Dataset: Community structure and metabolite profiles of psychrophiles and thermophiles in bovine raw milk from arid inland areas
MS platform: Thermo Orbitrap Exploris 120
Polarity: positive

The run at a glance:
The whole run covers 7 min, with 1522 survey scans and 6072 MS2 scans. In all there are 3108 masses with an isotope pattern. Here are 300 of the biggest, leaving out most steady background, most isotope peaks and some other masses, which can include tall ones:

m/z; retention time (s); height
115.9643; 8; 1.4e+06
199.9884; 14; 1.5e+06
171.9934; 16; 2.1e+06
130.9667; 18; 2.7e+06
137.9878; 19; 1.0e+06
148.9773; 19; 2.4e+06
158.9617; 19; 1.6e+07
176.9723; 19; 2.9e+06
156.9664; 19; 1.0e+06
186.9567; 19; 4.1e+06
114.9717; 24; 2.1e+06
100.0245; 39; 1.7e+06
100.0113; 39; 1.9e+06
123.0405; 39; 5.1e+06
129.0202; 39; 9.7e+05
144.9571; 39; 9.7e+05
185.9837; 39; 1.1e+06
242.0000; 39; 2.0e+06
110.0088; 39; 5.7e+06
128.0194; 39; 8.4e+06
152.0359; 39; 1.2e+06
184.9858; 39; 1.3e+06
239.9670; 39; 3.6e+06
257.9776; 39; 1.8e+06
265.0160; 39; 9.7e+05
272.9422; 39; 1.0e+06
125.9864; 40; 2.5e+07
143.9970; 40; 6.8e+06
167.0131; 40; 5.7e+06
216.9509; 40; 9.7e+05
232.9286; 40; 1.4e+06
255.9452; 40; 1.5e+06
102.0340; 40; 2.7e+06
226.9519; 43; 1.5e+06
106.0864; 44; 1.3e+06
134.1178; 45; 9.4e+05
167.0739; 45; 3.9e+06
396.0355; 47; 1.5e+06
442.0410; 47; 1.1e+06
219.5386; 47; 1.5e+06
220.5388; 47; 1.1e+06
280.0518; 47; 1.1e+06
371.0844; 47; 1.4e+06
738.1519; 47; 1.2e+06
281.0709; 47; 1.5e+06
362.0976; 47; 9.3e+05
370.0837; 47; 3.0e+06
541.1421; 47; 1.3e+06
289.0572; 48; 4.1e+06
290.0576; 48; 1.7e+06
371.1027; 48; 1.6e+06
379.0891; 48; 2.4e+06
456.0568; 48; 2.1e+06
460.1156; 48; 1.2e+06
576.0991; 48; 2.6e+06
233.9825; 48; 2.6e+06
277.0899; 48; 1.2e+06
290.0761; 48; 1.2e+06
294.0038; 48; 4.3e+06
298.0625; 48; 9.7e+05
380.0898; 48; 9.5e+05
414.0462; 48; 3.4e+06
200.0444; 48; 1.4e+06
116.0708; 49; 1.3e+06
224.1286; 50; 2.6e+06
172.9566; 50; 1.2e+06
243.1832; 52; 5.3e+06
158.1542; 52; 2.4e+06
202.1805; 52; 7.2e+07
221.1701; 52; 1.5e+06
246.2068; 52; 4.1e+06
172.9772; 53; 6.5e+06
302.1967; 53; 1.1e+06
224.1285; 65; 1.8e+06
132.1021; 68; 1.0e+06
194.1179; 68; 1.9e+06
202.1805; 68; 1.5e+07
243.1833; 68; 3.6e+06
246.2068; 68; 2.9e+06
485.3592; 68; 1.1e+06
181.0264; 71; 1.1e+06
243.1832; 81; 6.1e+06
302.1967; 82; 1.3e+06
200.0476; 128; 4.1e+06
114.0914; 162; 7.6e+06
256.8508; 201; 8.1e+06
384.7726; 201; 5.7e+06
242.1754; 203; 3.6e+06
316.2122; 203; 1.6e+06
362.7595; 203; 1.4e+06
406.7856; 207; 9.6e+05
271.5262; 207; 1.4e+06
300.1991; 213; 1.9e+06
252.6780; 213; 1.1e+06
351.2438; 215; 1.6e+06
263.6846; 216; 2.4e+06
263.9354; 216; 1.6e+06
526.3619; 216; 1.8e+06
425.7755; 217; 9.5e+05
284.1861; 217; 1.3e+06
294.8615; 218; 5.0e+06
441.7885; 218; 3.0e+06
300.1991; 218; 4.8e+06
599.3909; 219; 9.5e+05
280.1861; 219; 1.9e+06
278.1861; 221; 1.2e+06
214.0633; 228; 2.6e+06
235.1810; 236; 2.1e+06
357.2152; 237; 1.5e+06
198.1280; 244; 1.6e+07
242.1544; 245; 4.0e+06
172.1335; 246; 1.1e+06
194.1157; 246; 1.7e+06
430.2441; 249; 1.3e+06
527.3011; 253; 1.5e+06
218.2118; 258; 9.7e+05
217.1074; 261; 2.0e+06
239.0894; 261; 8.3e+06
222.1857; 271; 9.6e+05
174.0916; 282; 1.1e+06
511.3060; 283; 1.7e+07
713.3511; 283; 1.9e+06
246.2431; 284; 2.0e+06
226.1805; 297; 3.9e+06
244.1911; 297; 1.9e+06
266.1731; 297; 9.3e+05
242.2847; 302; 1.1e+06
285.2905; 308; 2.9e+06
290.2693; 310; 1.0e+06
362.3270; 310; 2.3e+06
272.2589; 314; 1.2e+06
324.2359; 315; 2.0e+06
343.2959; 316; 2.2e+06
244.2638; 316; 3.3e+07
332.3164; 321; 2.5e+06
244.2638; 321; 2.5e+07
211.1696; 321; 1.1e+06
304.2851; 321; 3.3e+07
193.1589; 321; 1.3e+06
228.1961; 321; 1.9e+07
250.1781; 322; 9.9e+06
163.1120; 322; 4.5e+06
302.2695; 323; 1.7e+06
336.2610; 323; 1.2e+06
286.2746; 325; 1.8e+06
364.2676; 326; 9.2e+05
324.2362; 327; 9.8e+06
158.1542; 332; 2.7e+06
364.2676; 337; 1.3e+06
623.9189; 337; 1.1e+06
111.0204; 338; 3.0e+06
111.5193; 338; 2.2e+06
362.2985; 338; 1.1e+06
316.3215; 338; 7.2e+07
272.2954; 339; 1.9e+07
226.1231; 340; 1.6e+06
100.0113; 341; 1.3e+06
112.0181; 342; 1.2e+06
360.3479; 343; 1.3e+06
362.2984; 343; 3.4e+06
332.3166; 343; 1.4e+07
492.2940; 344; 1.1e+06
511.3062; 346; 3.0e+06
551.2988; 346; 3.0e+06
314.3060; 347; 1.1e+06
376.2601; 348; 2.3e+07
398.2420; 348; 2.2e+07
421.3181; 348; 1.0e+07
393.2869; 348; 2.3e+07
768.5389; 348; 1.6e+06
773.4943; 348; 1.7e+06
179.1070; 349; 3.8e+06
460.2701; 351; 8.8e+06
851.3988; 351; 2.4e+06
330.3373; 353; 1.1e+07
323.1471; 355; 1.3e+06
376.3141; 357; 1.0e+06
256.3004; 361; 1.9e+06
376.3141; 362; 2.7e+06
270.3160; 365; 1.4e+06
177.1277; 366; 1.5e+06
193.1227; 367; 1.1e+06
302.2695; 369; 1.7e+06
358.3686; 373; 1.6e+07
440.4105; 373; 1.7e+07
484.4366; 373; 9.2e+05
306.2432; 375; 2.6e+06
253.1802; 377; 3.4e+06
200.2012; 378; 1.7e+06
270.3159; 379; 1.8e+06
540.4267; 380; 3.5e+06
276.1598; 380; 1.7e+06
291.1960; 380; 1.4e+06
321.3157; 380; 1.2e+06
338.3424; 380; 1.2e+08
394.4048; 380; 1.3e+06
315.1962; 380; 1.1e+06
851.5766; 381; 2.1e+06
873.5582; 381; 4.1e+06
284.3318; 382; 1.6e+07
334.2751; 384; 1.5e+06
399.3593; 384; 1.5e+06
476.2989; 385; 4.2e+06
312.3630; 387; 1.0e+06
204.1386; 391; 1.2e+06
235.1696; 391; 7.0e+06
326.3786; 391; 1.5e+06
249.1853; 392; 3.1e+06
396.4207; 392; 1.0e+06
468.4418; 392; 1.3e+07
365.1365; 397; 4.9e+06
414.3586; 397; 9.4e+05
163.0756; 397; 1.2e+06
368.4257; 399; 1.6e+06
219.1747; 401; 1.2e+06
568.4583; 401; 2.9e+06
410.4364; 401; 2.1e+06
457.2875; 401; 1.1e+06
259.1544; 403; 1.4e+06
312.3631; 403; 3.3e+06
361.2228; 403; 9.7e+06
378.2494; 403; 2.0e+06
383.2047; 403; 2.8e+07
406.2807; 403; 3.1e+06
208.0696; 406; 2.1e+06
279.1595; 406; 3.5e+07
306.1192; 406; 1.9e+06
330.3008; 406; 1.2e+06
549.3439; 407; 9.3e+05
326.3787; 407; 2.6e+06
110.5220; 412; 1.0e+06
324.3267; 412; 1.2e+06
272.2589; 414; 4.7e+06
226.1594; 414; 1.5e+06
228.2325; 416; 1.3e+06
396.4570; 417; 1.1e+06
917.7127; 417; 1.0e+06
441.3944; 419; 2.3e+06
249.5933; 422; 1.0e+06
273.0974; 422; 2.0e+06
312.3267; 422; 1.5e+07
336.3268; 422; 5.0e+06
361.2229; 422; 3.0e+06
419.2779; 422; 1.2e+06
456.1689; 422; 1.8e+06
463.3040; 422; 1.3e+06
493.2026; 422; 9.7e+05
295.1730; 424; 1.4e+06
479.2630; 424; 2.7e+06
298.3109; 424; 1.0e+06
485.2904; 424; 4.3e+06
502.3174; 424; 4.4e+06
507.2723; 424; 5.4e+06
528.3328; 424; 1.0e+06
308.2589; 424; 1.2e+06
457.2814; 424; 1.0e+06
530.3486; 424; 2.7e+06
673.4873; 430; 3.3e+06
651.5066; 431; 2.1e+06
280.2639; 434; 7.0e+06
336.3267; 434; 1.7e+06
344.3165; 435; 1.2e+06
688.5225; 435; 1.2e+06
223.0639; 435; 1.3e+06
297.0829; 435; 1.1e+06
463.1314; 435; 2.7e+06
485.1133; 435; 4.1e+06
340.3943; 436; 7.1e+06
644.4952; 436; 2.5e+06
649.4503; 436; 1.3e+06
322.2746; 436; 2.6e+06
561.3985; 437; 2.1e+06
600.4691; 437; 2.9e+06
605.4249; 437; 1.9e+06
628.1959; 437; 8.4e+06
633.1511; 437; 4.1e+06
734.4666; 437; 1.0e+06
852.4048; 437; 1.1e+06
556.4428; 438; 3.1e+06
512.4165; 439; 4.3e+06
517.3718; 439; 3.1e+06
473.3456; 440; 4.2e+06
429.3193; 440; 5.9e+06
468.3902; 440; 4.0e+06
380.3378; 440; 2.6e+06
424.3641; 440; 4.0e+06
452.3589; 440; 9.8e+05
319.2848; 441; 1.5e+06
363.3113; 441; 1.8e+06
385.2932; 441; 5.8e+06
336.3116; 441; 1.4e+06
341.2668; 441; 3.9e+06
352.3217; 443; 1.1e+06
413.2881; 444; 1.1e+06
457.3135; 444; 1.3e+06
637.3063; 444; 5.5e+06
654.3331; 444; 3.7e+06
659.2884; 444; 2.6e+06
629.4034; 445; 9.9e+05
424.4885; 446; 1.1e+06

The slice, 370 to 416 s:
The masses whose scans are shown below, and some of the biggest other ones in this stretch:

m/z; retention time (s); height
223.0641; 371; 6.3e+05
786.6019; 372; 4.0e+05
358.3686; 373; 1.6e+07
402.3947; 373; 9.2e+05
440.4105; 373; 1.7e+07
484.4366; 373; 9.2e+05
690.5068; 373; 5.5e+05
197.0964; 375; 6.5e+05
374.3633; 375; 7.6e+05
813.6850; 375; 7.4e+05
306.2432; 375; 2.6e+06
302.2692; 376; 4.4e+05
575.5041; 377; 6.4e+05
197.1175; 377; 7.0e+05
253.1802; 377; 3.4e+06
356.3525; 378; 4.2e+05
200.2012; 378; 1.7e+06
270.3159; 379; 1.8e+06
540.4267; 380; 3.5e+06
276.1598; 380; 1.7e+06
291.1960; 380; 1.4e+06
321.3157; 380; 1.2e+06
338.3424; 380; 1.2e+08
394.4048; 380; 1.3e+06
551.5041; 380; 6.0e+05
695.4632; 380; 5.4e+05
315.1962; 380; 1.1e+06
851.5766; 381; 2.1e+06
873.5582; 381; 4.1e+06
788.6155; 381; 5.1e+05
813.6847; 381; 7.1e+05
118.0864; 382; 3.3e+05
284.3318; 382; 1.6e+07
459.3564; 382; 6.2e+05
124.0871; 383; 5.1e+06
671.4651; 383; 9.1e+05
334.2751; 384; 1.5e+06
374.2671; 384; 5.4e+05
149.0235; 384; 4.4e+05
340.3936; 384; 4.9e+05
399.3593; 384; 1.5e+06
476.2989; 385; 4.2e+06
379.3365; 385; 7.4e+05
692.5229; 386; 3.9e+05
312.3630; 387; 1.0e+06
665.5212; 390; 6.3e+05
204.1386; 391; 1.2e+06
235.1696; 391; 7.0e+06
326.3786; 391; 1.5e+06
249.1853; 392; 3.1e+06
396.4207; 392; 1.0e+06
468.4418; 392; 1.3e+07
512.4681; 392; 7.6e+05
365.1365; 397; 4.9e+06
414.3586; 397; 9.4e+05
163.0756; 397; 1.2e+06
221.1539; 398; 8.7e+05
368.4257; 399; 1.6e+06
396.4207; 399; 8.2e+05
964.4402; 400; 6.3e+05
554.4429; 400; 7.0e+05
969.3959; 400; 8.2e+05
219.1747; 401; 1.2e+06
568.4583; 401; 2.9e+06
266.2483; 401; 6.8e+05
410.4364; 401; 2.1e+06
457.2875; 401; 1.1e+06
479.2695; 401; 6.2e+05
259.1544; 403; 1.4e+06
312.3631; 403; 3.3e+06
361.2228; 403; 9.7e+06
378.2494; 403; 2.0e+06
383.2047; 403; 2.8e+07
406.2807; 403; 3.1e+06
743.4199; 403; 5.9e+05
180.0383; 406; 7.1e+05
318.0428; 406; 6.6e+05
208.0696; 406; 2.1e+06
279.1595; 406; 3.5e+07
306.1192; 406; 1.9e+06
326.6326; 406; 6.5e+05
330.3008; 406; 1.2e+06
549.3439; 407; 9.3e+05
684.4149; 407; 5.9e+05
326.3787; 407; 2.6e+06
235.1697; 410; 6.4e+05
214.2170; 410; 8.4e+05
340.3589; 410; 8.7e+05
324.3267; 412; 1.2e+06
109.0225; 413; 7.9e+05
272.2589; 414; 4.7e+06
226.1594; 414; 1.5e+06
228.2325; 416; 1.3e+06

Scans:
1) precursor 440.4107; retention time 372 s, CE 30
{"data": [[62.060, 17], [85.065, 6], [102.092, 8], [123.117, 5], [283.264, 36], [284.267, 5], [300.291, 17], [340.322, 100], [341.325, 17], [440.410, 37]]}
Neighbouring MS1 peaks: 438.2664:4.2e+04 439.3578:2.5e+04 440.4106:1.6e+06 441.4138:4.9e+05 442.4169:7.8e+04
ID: Ion C27H54NO3+, likely [M+H]+ of C27H53NO3; structure open.
Structure candidates for C27H53NO3 [M+H]+, most likely first: CCCCCCCCCCCCCCCC(=O)OCCN1C(C)(C)CC(O)CC1(C)C (in silico) (20%); none of these (80%)

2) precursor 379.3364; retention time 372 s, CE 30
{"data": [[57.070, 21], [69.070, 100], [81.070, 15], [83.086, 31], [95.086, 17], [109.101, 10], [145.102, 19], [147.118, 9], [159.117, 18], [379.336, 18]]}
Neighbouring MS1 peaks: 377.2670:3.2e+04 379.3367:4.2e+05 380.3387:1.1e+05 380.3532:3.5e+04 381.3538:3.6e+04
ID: Ion formula C28H43+; adduct and structure open.
Structure candidates, most likely first: Ergosterol, CC(C)C(C)C=CC(C)C1CCC2C3=CC=C4CC(O)CCC4(C)C3CCC21C as [M+H-H2O]+ (26%); CC(C)C(C)C=CC(C)C1CCC2C3C(O)C=C4CC(O)CCC4(C)C3CCC12C as [M+H-2H2O]+ (8%); CC1=C(C=CC2=CCCC3(C)C2CCC3C(C)C=CC(C)C(C)C)CC(O)CC1 as [M+H-H2O]+ (4%); ergosta-7,22-diene-3beta,6beta-diol, CC(C)C(C)C=CC(C)C1CCC2C3=CC(O)C4CC(O)CCC4(C)C3CCC21C as [M+H-2H2O]+ (3%); none of these (59%)

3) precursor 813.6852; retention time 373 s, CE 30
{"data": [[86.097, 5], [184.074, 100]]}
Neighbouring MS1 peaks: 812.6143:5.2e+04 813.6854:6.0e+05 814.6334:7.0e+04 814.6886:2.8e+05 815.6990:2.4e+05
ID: Lipid SM 42:2;O2 (C47H93N2O6P, [M+H]+); chains and positions are not fixed.

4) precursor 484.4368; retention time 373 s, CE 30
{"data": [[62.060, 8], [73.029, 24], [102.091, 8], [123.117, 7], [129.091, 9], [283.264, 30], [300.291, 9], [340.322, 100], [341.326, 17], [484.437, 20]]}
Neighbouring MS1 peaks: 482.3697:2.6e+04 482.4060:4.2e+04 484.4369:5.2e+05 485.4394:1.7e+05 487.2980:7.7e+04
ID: Tentative composition C29H58NO4+.

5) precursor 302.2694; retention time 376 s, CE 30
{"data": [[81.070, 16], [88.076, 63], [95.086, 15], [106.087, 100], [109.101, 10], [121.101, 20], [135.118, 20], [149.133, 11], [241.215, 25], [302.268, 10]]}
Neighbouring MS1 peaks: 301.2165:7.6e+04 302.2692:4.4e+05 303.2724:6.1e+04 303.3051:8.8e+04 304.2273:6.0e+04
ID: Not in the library, but it fragments like Lauryl diethanolamide (CCCCCCCCCCCC(=O)N(CCO)CCO) offset by +14.0157 = +CH2. That gives C17H35NO3 ([M+H]+). Treat the relationship as a lead only.

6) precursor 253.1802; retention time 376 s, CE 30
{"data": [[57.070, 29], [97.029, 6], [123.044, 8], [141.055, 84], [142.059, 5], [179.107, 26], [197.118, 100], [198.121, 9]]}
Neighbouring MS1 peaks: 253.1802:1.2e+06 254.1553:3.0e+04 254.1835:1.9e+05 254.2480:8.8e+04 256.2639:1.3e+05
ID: Ion formula C15H25O3+; adduct and structure open.

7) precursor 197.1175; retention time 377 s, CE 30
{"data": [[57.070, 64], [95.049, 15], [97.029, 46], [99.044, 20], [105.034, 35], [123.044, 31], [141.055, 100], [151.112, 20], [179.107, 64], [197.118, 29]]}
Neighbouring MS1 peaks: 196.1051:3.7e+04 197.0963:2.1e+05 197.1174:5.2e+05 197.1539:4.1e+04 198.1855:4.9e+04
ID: Comes out with scan 6, which has this ion among its fragments, so it may be a piece broken off in the ion source. Without that clue: Ion formula C11H17O3+; adduct and structure open.

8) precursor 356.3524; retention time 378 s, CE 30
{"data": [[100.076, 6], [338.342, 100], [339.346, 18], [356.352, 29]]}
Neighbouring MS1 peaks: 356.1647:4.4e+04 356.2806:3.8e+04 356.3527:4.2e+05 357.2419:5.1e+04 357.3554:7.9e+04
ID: Ion C22H46NO2+, likely [M+H]+ of C22H45NO2; structure open.

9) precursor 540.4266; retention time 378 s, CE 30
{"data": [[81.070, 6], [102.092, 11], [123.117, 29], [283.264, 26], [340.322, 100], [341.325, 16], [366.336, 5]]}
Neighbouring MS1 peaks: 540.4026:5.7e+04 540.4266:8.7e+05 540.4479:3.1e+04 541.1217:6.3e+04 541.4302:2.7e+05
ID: Ion formula C31H58NO6+; adduct and structure open.

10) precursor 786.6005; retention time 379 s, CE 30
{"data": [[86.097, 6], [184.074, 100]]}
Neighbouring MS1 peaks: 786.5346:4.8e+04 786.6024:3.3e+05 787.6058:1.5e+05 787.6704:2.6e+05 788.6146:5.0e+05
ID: Ion formula C44H85NO8P+; adduct and structure open. Class: Glycerophospholipids.

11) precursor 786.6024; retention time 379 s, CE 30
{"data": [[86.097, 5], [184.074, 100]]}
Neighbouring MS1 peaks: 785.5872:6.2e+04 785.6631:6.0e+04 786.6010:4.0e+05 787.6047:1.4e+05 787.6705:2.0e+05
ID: Lipid: PC 36:2 (C44H84NO8P, [M+H]+).

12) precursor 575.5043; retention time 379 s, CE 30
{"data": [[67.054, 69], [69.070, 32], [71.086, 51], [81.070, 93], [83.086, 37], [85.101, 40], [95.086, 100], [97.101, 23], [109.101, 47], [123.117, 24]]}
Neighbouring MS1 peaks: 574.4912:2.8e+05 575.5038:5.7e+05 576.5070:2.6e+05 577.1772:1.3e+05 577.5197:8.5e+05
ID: Ion formula C37H67O4+; adduct and structure open.

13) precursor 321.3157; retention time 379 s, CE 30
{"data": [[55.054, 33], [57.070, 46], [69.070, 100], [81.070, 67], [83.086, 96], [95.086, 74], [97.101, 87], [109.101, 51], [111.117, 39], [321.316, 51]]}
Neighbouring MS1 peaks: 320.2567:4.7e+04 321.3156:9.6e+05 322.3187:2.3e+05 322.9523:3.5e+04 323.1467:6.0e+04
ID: Ion formula C22H41O+; adduct and structure open.

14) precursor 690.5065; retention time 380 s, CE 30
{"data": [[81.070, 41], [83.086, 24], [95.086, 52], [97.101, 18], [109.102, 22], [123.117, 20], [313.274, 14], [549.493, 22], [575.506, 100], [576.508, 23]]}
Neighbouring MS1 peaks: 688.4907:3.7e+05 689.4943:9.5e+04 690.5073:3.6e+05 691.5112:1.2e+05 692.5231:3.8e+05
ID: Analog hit: PE 34:2 | [M+H]+ | delta -26.0157 | -C2H2. Ion C37H73NO8P+, neutral C37H72NO8P. The formula is firmer than the structure.

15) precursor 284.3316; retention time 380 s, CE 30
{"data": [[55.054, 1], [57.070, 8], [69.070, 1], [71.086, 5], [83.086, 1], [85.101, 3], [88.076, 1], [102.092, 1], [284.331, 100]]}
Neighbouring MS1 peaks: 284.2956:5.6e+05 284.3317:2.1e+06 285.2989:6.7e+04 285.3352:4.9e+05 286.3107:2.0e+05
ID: Ion formula C19H42N+; adduct and structure open. Class: Organonitrogen compounds.

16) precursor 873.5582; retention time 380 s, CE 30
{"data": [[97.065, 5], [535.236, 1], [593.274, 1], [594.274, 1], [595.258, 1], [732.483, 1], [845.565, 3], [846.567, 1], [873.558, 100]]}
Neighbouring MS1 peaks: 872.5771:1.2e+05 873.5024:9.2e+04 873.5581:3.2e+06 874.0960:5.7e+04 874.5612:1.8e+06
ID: Precursor loses CO to 845.565. Fragments with one fitting formula: 97.065 C6H9O+. No formula scored well. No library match.

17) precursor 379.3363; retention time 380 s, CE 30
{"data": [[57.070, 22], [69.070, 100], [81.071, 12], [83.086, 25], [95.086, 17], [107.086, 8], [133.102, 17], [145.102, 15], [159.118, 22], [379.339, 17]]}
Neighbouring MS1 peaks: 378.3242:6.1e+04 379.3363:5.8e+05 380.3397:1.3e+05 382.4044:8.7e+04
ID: Ion formula C28H43+; adduct and structure open.

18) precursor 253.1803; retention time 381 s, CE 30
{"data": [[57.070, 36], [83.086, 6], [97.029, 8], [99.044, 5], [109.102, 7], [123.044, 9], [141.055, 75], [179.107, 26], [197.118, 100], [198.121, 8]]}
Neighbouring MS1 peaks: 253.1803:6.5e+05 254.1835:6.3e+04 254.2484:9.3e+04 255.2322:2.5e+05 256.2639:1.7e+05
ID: Ion C15H25O3+, likely [M+H]+ of C15H24O3; structure open.
Structure candidates for C15H24O3 [M+H]+, most likely first: 5,7-ditert-butyl-8-oxabicyclo[3.2.1]octane-3,6-dione, CC(C)(C)C1C(=O)C2(C(C)(C)C)CC(=O)CC1O2 (9%); CC(C)(C)CC(=O)C=CC=CC(=O)OC(C)(C)C (in silico) (4%); none of these (87%)

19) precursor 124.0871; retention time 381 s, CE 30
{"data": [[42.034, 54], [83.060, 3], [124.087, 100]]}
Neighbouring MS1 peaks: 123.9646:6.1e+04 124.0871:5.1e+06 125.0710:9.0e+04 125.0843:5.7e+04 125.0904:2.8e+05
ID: Ion C6H10N3+, likely [M+H]+ of C6H9N3; structure open.
Structure candidates for C6H9N3 [M+H]+, most likely first: 2,4,6-trimethyl-1,3,5-triazine, Cc1nc(C)nc(C)n1 (43%); 3,3'-Iminobispropanenitrile, N#CCCNCCC#N (10%); 2,5-dimethylpyrimidin-4-amine, Cc1ncc(C)c(N)n1 (3%); none of these (44%)

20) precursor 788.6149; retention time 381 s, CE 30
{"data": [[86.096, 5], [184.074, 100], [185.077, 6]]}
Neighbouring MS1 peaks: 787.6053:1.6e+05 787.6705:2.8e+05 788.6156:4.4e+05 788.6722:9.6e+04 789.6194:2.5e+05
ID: Fragments are those of a phosphatidylcholine. Mass fits PC 36:1, C44H86NO8P, as [M+H]+.

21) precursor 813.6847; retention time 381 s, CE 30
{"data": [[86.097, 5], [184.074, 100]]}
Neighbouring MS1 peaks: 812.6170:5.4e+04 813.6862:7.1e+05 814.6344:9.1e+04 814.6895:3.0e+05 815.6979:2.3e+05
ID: sphingomyelin; SM 42:2;O2; C47H93N2O6P; [M+H]+.

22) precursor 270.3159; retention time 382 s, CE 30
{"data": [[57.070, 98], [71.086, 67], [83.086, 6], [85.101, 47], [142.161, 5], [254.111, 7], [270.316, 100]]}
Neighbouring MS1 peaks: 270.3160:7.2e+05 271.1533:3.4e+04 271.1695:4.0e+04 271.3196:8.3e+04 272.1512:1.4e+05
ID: Ion formula C18H40N+; adduct and structure open. Class: Organonitrogen compounds.

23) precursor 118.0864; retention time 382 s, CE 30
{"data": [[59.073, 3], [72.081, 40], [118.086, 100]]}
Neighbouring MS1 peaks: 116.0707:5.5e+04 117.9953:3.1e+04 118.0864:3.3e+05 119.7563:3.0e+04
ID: Ion formula C5H12NO2+; adduct and structure open.

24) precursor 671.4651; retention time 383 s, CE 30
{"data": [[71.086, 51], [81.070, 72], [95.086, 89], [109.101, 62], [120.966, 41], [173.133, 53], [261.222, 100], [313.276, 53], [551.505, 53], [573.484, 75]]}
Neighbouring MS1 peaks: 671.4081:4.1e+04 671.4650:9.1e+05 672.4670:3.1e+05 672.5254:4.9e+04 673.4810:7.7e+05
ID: Ion C37H68O8P+, likely [M+H]+ of C37H67O8P; structure open.

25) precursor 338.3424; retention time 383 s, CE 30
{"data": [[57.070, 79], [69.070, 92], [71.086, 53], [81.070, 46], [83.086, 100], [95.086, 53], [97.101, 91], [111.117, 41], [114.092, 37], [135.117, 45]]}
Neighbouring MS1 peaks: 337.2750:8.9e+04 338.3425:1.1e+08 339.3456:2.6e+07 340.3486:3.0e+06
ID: Ion formula C22H44NO+; adduct and structure open.

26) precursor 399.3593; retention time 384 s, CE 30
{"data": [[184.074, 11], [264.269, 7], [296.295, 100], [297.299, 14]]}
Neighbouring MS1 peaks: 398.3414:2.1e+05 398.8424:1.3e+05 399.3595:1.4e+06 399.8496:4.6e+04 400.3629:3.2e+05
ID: Likely pendecamaine, CCCCCCCCCCCCCCCC(=O)NCCC[N+](C)(C)CC(=O)[O-] or a close isomer (C23H46N2O3, [M+H]+).

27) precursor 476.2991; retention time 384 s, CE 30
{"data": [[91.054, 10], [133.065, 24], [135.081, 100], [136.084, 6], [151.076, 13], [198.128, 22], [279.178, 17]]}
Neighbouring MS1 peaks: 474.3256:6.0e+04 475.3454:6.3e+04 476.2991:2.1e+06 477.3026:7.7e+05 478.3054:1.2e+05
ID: Fragments with one fitting formula: 135.081 C9H11O+, 91.054 C7H7+. Tentative formulas, best first: C31H42NOS+, score 0.55. The first would be C31H41NOS as [M+H]+. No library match.

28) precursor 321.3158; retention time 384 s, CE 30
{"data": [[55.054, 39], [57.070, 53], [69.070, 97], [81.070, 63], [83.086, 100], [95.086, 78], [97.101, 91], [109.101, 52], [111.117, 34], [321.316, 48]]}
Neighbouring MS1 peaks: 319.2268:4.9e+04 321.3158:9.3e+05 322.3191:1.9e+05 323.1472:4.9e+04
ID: Ion formula C22H41O+; adduct and structure open. Class: Fatty Acyls.

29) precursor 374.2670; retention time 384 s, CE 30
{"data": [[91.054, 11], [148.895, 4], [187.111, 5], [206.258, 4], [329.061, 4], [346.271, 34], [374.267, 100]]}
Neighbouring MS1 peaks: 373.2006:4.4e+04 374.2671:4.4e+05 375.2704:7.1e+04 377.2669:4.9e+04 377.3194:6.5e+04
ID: Precursor loses CO to 346.271. Fragments with one fitting formula: 91.054 C7H7+. Commonly read as 91.054 (benzyl or tropylium), though other structures fit. No formula scored well. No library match.

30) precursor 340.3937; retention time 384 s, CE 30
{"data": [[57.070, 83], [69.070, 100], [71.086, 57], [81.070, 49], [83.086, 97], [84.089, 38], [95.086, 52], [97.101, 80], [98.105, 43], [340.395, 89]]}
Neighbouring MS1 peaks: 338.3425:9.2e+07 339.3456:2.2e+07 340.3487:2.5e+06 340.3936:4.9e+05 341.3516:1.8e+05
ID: Fragments with one fitting formula: 97.101 C7H13+, 83.086 C6H11+, 71.086 C5H11+, 69.070 C5H9+, 57.070 C4H9+. Tentative formulas, best first: C23H50N+, score 0.26. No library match. The spectrum may be mixed.

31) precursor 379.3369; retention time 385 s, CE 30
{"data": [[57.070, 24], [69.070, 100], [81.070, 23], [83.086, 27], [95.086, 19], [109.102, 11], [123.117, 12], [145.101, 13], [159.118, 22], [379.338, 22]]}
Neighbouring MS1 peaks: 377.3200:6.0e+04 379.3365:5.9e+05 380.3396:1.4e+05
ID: Ion formula C28H43+; adduct and structure open.

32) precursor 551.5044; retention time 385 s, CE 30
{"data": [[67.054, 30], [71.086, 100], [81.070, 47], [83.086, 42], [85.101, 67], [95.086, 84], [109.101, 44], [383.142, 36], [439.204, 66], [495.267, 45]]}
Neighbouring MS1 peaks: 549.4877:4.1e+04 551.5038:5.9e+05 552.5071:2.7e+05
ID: Ion formula C35H67O4+; adduct and structure open. Class: Glycerolipids.

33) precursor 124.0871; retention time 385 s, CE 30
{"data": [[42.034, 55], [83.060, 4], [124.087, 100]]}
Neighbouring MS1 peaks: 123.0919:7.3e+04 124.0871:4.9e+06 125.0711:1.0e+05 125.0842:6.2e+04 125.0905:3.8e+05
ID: Ion C6H10N3+, likely [M+H]+ of C6H9N3; structure open.
Structure candidates for C6H9N3 [M+H]+, most likely first: 2,4,6-trimethyl-1,3,5-triazine, Cc1nc(C)nc(C)n1 (43%); 3,3'-Iminobispropanenitrile, N#CCCNCCC#N (10%); 2,5-dimethylpyrimidin-4-amine, Cc1ncc(C)c(N)n1 (3%); none of these (44%)

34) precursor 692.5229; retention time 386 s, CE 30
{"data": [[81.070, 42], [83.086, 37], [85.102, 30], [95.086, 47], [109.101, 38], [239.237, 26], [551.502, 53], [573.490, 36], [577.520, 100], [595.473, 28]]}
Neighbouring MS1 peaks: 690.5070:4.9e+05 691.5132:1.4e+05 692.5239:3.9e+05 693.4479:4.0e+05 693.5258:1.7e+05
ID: Lipid: PE 32:0 (C37H74NO8P, [M+H]+).

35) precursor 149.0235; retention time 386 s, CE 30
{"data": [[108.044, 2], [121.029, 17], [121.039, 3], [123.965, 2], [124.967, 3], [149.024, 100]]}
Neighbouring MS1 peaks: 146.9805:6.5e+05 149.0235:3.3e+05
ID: Ion formula C8H5O3+; adduct and structure open.

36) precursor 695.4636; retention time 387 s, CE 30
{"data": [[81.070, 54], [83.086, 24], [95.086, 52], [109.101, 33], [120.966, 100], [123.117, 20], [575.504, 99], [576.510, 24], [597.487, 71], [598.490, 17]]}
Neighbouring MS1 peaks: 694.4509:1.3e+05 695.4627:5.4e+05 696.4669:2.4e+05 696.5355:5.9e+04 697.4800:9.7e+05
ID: Precursor loses H3PO4 to 597.487. Ion formula C37H69NaO8P+; adduct and structure open.

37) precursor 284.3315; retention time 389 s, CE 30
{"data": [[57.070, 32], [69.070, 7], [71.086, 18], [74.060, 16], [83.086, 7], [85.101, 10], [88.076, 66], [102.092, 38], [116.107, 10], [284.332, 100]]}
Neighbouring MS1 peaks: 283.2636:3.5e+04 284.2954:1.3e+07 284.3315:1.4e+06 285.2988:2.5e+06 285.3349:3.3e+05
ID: Tentative composition C19H42N+. The spectrum may be mixed.

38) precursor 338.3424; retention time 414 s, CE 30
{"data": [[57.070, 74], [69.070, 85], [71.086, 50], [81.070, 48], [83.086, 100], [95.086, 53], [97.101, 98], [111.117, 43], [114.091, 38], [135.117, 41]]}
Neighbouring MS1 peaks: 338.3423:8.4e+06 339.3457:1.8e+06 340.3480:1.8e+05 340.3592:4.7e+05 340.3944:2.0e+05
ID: Ion C22H44NO+, likely [M+H]+ of C22H43NO; structure open. Class: Fatty Acyls.

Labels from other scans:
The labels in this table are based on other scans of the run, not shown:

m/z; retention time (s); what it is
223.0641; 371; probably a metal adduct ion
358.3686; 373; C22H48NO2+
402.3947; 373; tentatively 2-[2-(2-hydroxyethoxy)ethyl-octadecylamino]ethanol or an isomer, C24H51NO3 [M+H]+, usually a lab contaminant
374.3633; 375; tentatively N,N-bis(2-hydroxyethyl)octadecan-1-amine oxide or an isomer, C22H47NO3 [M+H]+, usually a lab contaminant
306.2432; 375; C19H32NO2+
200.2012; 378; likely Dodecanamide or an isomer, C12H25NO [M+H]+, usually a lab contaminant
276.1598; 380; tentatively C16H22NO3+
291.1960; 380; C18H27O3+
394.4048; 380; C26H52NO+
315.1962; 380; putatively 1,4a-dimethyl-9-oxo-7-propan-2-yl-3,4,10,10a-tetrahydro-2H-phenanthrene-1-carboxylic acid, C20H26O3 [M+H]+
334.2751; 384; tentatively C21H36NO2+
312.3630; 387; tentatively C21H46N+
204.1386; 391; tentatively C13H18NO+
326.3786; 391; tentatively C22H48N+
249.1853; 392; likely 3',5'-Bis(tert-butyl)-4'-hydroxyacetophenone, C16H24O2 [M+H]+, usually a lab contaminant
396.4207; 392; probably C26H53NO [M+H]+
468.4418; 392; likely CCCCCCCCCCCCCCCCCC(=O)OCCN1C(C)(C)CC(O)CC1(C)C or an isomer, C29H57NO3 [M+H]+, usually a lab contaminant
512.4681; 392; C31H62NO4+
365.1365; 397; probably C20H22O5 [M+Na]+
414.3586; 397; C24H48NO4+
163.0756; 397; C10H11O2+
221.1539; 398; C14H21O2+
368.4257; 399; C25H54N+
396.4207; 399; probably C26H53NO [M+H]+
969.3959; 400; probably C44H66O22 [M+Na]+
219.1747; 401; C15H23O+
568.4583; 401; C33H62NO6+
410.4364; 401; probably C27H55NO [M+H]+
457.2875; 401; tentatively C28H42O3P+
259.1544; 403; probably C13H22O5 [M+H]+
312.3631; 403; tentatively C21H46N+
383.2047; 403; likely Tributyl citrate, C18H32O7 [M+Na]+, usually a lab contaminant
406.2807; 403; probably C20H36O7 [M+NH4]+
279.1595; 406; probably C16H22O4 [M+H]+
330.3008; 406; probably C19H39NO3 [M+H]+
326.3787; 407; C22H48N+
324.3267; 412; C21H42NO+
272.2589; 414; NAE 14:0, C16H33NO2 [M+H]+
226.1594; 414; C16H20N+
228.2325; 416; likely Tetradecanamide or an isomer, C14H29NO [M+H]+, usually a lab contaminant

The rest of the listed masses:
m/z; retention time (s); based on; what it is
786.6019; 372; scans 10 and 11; PC 36:2, C44H84NO8P [M+H]+
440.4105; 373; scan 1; probably C27H53NO3 [M+H]+
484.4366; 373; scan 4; tentatively C29H58NO4+
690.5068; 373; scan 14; probably C37H72NO8P [M+H]+
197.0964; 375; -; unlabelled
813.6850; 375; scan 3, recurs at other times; SM 42:2;O2, C47H93N2O6P [M+H]+ (perhaps background, or a peak's tail)
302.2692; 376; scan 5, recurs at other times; probably C17H35NO3 [M+H]+ (perhaps background, or a peak's tail)
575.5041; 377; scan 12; C37H67O4+
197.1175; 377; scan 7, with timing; C11H17O3+, probably an in-source fragment of the molecule that gives 253.1802 (C15H24O3)
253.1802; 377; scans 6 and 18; probably C15H24O3 [M+H]+
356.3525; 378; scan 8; probably C22H45NO2 [M+H]+
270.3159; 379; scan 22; C18H40N+
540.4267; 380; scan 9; C31H58NO6+
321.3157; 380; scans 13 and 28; C22H41O+
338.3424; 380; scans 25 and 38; probably C22H43NO [M+H]+
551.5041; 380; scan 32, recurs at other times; C35H67O4+ (perhaps background, or a peak's tail)
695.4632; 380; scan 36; C37H69NaO8P+
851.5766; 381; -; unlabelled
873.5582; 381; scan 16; unlabelled
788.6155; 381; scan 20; PC 36:1, C44H86NO8P [M+H]+
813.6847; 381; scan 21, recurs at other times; SM 42:2;O2, C47H93N2O6P [M+H]+ (perhaps background, or a peak's tail)
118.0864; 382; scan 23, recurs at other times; C5H12NO2+ (perhaps background, or a peak's tail)
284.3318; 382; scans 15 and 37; C19H42N+
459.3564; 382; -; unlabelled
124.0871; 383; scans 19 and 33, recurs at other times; probably C6H9N3 [M+H]+ (perhaps background, or a peak's tail)
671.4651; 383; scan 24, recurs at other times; probably C37H67O8P [M+H]+ (perhaps background, or a peak's tail)
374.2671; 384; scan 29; unlabelled
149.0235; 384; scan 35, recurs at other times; C8H5O3+ (perhaps background, or a peak's tail)
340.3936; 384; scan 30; unlabelled
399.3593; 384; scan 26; likely pendecamaine or an isomer, C23H46N2O3 [M+H]+, usually a lab contaminant
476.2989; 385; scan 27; unlabelled
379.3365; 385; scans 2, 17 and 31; C28H43+
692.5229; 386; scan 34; PE 32:0, C37H74NO8P [M+H]+
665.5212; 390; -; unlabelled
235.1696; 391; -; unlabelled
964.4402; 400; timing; probably [M+NH4]+ of the molecule that gives 969.3959 (C44H66O22)
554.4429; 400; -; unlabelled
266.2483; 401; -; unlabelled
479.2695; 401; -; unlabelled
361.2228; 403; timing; probably [M+H]+ of the molecule that gives 383.2047 (likely Tributyl citrate), usually a lab contaminant
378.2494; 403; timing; probably [M+NH4]+ of the molecule that gives 383.2047 (likely Tributyl citrate), usually a lab contaminant
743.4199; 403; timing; probably [2M+Na]+ of the molecule that gives 383.2047 (likely Tributyl citrate), usually a lab contaminant
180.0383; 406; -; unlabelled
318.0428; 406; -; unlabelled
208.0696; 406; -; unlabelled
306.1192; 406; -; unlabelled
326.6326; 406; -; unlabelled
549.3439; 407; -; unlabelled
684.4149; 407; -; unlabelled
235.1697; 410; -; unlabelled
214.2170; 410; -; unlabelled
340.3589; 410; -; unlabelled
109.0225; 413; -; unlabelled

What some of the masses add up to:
- At 377 s, 2 masses probably come from one molecule, C15H24O3: 253.1802 [M+H]+ and 197.1175 fragment.
- At 400 s, 2 masses probably come from one molecule, C44H66O22: 969.3959 [M+Na]+ and 964.4402 [M+NH4]+.
- At 403 s, 4 masses probably come from one molecule, likely Tributyl citrate (C18H32O7), usually a lab contaminant: 383.2047 [M+Na]+, 361.2228 [M+H]+, 378.2494 [M+NH4]+ and 743.4199 [2M+Na]+.